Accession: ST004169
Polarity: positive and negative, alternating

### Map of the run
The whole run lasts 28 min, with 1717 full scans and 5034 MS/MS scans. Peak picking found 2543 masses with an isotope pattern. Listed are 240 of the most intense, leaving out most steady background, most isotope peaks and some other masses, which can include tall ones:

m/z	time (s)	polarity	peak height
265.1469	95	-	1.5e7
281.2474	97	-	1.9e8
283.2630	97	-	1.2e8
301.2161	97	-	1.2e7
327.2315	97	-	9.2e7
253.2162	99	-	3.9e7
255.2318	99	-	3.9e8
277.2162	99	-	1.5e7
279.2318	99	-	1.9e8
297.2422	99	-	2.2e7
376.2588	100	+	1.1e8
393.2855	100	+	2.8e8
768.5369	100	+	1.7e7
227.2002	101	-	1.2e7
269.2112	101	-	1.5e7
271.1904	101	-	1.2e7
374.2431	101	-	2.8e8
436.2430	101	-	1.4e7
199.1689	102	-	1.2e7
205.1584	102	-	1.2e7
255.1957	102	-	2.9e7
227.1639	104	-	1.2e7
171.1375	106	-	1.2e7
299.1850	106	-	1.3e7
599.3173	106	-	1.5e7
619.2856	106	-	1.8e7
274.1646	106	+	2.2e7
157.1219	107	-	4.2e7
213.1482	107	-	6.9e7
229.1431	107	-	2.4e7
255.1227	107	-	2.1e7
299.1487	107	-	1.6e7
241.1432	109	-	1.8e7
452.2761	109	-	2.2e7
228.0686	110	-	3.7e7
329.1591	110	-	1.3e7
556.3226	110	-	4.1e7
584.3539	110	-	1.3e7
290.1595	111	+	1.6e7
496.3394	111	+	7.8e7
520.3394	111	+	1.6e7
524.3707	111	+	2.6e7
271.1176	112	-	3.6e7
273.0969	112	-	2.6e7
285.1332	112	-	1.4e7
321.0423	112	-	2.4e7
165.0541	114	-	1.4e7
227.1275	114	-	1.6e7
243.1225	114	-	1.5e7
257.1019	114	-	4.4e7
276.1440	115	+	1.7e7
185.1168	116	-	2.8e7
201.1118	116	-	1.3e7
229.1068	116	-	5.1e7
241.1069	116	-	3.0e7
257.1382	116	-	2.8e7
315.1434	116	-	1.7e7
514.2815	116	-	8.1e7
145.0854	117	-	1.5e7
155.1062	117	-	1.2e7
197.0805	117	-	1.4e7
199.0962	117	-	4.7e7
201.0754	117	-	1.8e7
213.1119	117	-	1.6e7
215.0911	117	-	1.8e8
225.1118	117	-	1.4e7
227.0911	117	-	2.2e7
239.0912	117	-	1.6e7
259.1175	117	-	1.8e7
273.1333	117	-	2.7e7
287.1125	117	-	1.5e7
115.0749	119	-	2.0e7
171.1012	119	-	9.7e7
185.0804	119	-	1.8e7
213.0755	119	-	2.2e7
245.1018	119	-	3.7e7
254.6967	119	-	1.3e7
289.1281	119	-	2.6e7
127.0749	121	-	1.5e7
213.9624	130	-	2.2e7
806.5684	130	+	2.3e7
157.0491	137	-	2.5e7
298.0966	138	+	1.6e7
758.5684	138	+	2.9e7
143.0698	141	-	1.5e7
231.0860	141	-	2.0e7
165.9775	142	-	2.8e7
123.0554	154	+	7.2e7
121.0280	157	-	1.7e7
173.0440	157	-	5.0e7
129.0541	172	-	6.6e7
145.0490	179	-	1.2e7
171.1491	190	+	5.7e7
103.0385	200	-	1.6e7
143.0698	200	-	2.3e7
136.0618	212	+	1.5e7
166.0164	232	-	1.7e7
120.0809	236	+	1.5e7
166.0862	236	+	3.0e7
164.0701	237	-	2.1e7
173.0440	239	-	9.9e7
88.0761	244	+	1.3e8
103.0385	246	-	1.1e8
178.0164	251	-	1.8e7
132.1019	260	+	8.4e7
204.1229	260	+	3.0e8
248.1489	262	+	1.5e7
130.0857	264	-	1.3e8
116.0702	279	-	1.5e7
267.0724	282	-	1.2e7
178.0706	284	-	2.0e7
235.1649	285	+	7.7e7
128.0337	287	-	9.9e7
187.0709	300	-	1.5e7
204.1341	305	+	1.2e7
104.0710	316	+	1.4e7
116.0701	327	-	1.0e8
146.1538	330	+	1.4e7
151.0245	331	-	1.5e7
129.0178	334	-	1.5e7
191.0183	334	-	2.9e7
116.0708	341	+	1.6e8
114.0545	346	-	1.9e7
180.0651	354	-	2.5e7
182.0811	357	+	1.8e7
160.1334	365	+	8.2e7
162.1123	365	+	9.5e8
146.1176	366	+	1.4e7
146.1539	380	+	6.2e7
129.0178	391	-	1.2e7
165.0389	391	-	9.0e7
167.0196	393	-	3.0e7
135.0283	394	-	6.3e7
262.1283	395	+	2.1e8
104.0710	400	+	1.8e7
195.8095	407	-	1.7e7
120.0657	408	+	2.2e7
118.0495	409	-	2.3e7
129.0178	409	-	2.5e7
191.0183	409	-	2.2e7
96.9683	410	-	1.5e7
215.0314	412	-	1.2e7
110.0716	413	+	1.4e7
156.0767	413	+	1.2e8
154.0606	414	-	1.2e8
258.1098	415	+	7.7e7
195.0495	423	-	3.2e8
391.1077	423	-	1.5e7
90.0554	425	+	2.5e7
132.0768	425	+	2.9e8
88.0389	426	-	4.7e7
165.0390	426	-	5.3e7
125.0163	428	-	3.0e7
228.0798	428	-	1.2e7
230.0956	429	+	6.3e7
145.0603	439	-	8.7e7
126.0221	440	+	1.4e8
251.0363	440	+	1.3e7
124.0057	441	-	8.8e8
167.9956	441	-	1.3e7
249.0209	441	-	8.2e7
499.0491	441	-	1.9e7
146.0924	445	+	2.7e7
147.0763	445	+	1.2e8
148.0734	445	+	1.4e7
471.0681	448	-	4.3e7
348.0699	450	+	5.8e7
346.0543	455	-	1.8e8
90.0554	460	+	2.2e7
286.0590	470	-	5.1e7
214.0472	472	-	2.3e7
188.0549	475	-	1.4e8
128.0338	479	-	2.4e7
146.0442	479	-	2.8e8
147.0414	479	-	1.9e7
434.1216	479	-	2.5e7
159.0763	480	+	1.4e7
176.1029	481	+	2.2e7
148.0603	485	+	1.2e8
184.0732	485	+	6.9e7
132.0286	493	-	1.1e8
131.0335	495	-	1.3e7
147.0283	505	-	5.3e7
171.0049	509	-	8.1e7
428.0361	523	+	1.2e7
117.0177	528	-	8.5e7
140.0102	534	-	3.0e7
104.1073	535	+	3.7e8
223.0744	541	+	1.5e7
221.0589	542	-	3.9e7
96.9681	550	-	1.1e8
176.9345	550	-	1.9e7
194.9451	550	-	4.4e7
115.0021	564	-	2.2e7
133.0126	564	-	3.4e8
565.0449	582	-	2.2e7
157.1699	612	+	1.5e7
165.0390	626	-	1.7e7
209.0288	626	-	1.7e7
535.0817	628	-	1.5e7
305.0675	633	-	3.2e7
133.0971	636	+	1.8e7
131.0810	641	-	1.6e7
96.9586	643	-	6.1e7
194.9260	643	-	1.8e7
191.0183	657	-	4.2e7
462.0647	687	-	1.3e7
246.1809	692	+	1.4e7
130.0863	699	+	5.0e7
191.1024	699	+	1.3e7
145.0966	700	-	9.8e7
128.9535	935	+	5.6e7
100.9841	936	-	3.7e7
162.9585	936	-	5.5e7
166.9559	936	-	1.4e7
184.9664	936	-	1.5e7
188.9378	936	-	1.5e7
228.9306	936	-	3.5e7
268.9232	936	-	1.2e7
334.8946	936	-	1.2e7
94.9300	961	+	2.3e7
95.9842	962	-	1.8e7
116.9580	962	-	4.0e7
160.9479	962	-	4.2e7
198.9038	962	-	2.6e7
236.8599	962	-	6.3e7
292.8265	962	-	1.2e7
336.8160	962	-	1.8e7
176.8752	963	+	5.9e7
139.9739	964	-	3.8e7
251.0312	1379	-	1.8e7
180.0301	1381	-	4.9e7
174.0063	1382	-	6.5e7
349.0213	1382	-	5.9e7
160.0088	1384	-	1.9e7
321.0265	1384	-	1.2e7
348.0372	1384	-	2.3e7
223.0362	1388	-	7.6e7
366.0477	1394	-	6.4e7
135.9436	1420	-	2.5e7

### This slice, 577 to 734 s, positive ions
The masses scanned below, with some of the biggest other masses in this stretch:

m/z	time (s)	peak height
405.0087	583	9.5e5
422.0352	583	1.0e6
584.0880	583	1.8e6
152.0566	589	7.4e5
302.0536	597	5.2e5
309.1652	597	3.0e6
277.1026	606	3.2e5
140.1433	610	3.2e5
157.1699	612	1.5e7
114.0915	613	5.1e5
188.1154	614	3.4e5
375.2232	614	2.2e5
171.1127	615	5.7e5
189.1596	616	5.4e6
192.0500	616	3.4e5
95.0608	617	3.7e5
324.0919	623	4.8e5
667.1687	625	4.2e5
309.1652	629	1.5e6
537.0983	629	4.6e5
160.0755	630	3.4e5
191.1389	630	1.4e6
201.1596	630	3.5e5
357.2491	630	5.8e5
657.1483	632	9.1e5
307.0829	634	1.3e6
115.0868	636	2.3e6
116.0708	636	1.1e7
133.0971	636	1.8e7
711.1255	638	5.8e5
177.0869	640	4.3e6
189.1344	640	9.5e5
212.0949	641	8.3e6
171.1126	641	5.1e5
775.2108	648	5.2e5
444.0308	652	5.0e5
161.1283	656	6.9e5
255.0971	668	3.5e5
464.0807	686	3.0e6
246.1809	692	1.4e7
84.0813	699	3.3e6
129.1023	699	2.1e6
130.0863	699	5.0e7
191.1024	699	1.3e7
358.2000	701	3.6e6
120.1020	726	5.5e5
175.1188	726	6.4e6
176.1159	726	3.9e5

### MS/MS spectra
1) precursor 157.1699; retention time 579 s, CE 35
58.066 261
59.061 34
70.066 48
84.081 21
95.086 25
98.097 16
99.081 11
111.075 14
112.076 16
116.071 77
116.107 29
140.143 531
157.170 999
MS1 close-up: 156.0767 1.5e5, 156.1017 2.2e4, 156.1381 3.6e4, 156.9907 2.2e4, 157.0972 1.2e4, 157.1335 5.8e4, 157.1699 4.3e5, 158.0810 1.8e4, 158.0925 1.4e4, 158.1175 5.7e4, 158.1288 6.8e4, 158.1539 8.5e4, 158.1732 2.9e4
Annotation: [M+H]+ of C9H20N2; best candidate, uncertain: 4-Amino-2,2,6,6-tetramethylpyridine, CC1(C)CC(N)CC(C)(C)N1.
Candidates for C9H20N2 [M+H]+, with the chance of each: 4-Amino-2,2,6,6-tetramethylpyridine, CC1(C)CC(N)CC(C)(C)N1 0.51; other 0.49

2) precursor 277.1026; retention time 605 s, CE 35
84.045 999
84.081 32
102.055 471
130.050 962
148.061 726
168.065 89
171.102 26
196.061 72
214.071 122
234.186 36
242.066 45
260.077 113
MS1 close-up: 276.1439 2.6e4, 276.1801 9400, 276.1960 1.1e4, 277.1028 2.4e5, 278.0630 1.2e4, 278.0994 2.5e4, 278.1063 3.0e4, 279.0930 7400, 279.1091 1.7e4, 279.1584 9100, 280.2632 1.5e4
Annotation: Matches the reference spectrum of .gamma.-Glutamyl-L-glutamic Acid. Formula C10H16N2O7, ion [M+H]+, structure NC(CCC(=O)NC(CCC(=O)O)C(=O)O)C(=O)O. Class: Organic acids and derivatives > Carboxylic acids and derivatives.

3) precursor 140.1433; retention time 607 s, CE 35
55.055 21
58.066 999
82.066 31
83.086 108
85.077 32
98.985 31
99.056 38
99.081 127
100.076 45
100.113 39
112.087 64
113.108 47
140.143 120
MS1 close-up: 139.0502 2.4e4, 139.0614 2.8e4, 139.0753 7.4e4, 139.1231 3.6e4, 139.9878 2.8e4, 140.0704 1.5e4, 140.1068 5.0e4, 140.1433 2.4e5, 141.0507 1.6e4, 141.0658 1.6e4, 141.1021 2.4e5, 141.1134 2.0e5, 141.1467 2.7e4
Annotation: This mass peaks at the same time as that of scan 1, and the two masses fit one molecule, C9H20N2, as [M+H]+ there and [M+H-NH3]+ here. That would make the ion C9H18N+.

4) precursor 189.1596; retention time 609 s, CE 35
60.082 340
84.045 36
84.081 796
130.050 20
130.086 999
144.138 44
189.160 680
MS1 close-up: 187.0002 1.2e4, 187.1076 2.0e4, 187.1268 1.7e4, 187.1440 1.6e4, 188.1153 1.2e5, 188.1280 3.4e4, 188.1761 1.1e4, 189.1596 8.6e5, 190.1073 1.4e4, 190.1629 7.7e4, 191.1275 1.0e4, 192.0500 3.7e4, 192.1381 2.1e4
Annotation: Composition C9H21N2O2+; not identified further. Likely class: Carboxylic acids and derivatives.

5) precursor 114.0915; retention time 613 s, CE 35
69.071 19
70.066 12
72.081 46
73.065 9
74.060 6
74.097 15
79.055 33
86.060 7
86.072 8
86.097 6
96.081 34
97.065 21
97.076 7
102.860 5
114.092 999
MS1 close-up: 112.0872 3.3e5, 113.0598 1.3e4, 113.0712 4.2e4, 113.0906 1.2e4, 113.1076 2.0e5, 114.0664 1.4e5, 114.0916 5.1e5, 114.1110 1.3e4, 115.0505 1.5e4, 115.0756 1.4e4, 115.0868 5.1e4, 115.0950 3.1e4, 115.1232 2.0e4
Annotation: Composition C6H12NO+; not identified further.

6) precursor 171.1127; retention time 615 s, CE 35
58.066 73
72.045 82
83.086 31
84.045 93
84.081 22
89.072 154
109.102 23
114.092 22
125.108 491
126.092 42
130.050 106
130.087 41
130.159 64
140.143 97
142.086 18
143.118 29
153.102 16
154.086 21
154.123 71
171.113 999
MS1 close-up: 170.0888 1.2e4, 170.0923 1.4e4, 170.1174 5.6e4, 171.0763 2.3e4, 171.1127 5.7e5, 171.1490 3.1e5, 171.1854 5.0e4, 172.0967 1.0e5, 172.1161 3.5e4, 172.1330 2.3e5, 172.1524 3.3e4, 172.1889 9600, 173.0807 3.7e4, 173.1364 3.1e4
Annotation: Composition C8H15N2O2+; not identified further.
Candidates for C8H14N2O2 [M+H]+, with the chance of each: 2-methyl-5-propan-2-yl-2,5-dihydropyrazine-3,6-diol, CC1N=C(O)C(C(C)C)N=C1O 0.10; 1,5-diazecane-2,6-dione, O=C1CCCCNC(=O)CCN1 0.05; other 0.85

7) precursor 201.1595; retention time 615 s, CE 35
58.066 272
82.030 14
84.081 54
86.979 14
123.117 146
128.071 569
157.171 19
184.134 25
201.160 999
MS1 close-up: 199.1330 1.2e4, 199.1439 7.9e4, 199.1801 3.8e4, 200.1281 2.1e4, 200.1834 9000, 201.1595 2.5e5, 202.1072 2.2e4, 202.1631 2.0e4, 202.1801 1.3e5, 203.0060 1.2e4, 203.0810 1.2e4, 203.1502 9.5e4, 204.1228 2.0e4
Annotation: Best ion formula, uncertain: C10H21N2O2+.
Candidates for C10H20N2O2 [M+H]+, with the chance of each: (2,2,6,6-tetramethylpiperidin-4-yl)carbamic acid, CC1(C)CC(NC(=O)O)CC(C)(C)N1 0.22; other 0.78

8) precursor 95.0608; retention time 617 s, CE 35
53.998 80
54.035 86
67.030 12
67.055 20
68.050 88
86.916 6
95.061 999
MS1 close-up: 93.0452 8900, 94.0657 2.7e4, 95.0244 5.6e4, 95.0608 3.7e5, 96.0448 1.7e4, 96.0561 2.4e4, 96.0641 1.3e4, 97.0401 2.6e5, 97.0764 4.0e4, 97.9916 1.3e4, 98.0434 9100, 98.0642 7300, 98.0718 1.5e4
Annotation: Composition C5H7N2+; not identified further.

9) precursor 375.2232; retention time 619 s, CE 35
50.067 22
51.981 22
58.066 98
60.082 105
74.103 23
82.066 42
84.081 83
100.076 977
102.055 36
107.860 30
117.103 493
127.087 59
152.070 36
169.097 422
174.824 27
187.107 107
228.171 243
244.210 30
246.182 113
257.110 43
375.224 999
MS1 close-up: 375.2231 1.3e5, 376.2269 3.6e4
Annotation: Composition C16H31N4O6+; not identified further. Likely class: Carboxylic acids and derivatives.

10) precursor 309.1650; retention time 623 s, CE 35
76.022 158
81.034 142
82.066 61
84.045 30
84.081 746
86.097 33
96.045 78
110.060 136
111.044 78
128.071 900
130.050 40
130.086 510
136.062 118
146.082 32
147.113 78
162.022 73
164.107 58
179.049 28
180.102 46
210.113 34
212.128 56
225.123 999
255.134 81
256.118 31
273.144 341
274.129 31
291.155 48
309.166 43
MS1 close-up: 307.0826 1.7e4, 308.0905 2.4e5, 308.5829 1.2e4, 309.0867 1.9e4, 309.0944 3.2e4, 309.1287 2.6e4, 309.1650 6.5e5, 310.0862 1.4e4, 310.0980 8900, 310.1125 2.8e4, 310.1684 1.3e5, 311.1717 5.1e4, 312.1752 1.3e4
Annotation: Formula C12H24N2O7, ion [M+H]+. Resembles fructosyl-lysine (NC(CCCCNCC(=O)C(O)C(O)C(O)CO)C(=O)O) but not peak for peak; possibly an isomer. Class: Organic acids and derivatives / Carboxylic acids and derivatives.

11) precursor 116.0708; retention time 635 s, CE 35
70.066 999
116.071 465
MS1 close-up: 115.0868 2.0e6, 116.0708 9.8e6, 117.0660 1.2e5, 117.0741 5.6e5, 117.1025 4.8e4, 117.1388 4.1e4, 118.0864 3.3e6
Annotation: Likely Proline, O=C(O)C1CCCN1 or a close isomer (C5H9NO2, [M+H]+). Likely class: Carboxylic acids and derivatives.
Candidates for C5H9NO2 [M+H]+, with the chance of each: Proline, O=C(O)C1CCCN1 0.46; other 0.54

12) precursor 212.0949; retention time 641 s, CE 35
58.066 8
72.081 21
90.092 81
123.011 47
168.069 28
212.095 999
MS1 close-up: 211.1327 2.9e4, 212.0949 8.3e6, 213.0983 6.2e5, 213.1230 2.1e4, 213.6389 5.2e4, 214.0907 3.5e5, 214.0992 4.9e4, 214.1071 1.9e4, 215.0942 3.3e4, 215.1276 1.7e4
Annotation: Composition C7H18NO4S+; not identified further. Likely class: Organic sulfonic acids and derivatives.

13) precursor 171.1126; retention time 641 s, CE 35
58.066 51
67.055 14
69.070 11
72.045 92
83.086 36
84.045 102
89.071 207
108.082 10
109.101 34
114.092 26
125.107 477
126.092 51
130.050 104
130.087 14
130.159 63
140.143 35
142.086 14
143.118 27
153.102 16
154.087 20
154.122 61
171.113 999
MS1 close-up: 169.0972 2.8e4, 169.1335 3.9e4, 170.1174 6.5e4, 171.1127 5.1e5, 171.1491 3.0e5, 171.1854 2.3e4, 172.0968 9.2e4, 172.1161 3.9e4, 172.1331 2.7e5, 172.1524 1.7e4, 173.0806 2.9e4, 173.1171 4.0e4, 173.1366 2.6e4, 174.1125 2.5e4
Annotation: Composition C8H15N2O2+; not identified further.
Candidates for C8H14N2O2 [M+H]+, with the chance of each: 2-methyl-5-propan-2-yl-2,5-dihydropyrazine-3,6-diol, CC1N=C(O)C(C(C)C)N=C1O 0.10; 1,5-diazecane-2,6-dione, O=C1CCCCNC(=O)CCN1 0.05; other 0.85

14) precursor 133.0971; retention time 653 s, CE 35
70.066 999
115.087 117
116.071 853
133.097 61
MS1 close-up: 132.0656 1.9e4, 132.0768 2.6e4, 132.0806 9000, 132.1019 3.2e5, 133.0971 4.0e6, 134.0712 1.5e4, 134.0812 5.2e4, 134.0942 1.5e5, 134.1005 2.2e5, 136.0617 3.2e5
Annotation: This mass peaks at the same time as that of scan 11, and the two masses fit one molecule, C5H9NO2, as [M+H]+ there and [M+NH4]+ here. So this ion is probably C5H13N2O2+.
Candidates for C5H12N2O2 [M+H]+, with the chance of each: Ornithine, NCCCC(N)C(=O)O 0.50; other 0.50

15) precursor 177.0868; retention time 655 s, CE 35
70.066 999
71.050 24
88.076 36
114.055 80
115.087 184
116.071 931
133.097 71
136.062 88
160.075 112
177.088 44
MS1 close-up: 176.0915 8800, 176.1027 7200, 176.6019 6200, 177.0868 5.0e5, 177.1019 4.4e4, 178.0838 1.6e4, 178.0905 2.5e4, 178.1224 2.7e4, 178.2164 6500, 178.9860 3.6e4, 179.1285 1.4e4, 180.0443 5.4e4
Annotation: Ion C6H13N2O4+, likely [M+H]+ of C6H12N2O4; structure open. Likely class: Carboxylic acids and derivatives.
Candidates for C6H12N2O4 [M+H]+, with the chance of each: 2-amino-5-(carboxyamino)pentanoic acid, NC(CCCNC(=O)O)C(=O)O 0.22; 5-amino-2-(carboxyamino)pentanoic acid, NCCCC(NC(=O)O)C(=O)O 0.13; other 0.65

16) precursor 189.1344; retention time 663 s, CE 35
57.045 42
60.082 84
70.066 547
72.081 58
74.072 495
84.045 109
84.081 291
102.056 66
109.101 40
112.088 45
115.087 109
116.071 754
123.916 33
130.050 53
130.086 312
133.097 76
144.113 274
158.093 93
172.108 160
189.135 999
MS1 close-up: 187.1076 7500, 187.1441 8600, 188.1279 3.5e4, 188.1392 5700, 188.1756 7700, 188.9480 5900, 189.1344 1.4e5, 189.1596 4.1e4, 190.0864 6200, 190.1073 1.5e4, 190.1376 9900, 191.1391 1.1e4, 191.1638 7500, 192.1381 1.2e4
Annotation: [M+H]+ of C7H16N4O2. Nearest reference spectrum Targinine, CNC(=N)NCCCC(N)C(=O)O; the fit is partial, so an isomer is as likely. (Organic acids and derivatives / Carboxylic acids and derivatives)

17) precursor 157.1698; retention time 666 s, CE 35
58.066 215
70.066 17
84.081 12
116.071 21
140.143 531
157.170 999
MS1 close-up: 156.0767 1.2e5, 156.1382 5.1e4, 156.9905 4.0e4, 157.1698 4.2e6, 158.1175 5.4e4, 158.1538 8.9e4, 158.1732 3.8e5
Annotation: Ion C9H21N2+, likely [M+H]+ of C9H20N2; structure open.

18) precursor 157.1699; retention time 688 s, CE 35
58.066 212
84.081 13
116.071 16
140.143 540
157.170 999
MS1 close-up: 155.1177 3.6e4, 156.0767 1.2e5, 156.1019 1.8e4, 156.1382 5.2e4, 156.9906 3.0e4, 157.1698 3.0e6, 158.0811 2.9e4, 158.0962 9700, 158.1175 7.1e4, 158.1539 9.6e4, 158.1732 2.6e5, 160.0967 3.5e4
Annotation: Ion C9H21N2+, likely [M+H]+ of C9H20N2; structure open.

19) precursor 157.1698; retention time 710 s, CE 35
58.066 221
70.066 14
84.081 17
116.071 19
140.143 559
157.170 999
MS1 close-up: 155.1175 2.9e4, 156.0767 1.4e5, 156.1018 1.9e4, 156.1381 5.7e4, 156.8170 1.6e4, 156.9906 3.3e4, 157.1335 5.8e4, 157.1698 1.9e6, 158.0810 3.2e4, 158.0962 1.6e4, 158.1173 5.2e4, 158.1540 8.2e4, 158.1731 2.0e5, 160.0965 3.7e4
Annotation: Ion C9H21N2+, likely [M+H]+ of C9H20N2; structure open.

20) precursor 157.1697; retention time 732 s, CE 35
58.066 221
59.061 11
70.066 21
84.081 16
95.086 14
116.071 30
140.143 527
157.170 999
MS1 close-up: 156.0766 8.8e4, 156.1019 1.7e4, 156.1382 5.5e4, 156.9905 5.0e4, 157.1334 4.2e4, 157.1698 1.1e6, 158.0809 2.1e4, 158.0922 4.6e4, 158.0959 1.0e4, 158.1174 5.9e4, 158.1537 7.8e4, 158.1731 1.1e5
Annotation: Ion C9H21N2+, likely [M+H]+ of C9H20N2; structure open.

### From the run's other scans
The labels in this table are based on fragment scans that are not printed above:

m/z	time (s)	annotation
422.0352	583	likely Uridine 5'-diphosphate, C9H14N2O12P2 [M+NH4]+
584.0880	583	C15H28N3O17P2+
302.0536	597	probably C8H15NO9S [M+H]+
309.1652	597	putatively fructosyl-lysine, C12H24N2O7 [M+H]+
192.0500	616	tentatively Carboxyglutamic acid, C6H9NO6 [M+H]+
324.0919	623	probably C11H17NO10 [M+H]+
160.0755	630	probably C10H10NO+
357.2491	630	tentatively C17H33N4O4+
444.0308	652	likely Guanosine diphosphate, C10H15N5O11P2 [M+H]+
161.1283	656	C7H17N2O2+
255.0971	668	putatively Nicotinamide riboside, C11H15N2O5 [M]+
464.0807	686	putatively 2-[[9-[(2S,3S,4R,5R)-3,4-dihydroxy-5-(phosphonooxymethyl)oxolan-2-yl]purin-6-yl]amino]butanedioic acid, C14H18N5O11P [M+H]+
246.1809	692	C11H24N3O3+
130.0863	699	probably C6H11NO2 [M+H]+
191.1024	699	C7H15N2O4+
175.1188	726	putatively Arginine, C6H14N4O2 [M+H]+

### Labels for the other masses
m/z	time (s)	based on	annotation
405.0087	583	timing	probably [M+H]+ of the molecule that gives 422.0352 (likely Uridine 5'-diphosphate)
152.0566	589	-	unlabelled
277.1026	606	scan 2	putatively .gamma.-Glutamyl-L-glutamic Acid, C10H16N2O7 [M+H]+
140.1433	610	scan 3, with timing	probably [M+H-NH3]+ of the molecule that gives 157.1699 (tentatively 4-Amino-2,2,6,6-tetramethylpyridine), usually a lab contaminant
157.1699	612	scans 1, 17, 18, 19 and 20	tentatively 4-Amino-2,2,6,6-tetramethylpyridine, C9H20N2 [M+H]+, usually a lab contaminant
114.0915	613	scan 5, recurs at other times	C6H12NO+ (perhaps background, or a peak's tail)
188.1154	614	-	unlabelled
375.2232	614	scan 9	C16H31N4O6+
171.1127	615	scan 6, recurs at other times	C8H15N2O2+ (perhaps background, or a peak's tail)
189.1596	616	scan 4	C9H21N2O2+
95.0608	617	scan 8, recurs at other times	C5H7N2+ (perhaps background, or a peak's tail)
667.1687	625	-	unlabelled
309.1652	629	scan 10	tentatively fructosyl-lysine or an isomer, C12H24N2O7 [M+H]+
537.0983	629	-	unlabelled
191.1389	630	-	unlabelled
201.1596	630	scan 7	tentatively C10H21N2O2+
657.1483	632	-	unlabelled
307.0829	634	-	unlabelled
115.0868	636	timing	probably an in-source fragment of the molecule that gives 177.0869 (C6H12N2O4)
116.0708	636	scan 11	likely Proline or an isomer, C5H9NO2 [M+H]+
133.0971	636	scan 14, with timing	probably [M+NH4]+ of the molecule that gives 116.0708 (likely Proline or an isomer)
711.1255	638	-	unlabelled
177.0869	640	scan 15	probably C6H12N2O4 [M+H]+
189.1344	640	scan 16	tentatively Targinine or an isomer, C7H16N4O2 [M+H]+
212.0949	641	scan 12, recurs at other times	C7H18NO4S+ (perhaps background, or a peak's tail)
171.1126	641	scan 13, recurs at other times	C8H15N2O2+ (perhaps background, or a peak's tail)
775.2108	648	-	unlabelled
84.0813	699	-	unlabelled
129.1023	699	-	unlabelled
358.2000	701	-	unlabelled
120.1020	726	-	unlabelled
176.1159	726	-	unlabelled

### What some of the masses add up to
- At 583 s, 2 masses probably come from one molecule, likely Uridine 5'-diphosphate (C9H14N2O12P2): 422.0352 [M+NH4]+ and 405.0087 [M+H]+.
- At 612 s, 2 masses probably come from one molecule, tentatively 4-Amino-2,2,6,6-tetramethylpyridine (C9H20N2), usually a lab contaminant: 157.1699 [M+H]+ and 140.1433 [M+H-NH3]+.
- At 636 s, 2 masses probably come from one molecule, likely Proline or an isomer (C5H9NO2): 116.0708 [M+H]+ and 133.0971 [M+NH4]+.
- At 640 s, 2 masses probably come from one molecule, C6H12N2O4: 177.0869 [M+H]+ and 115.0868 fragment.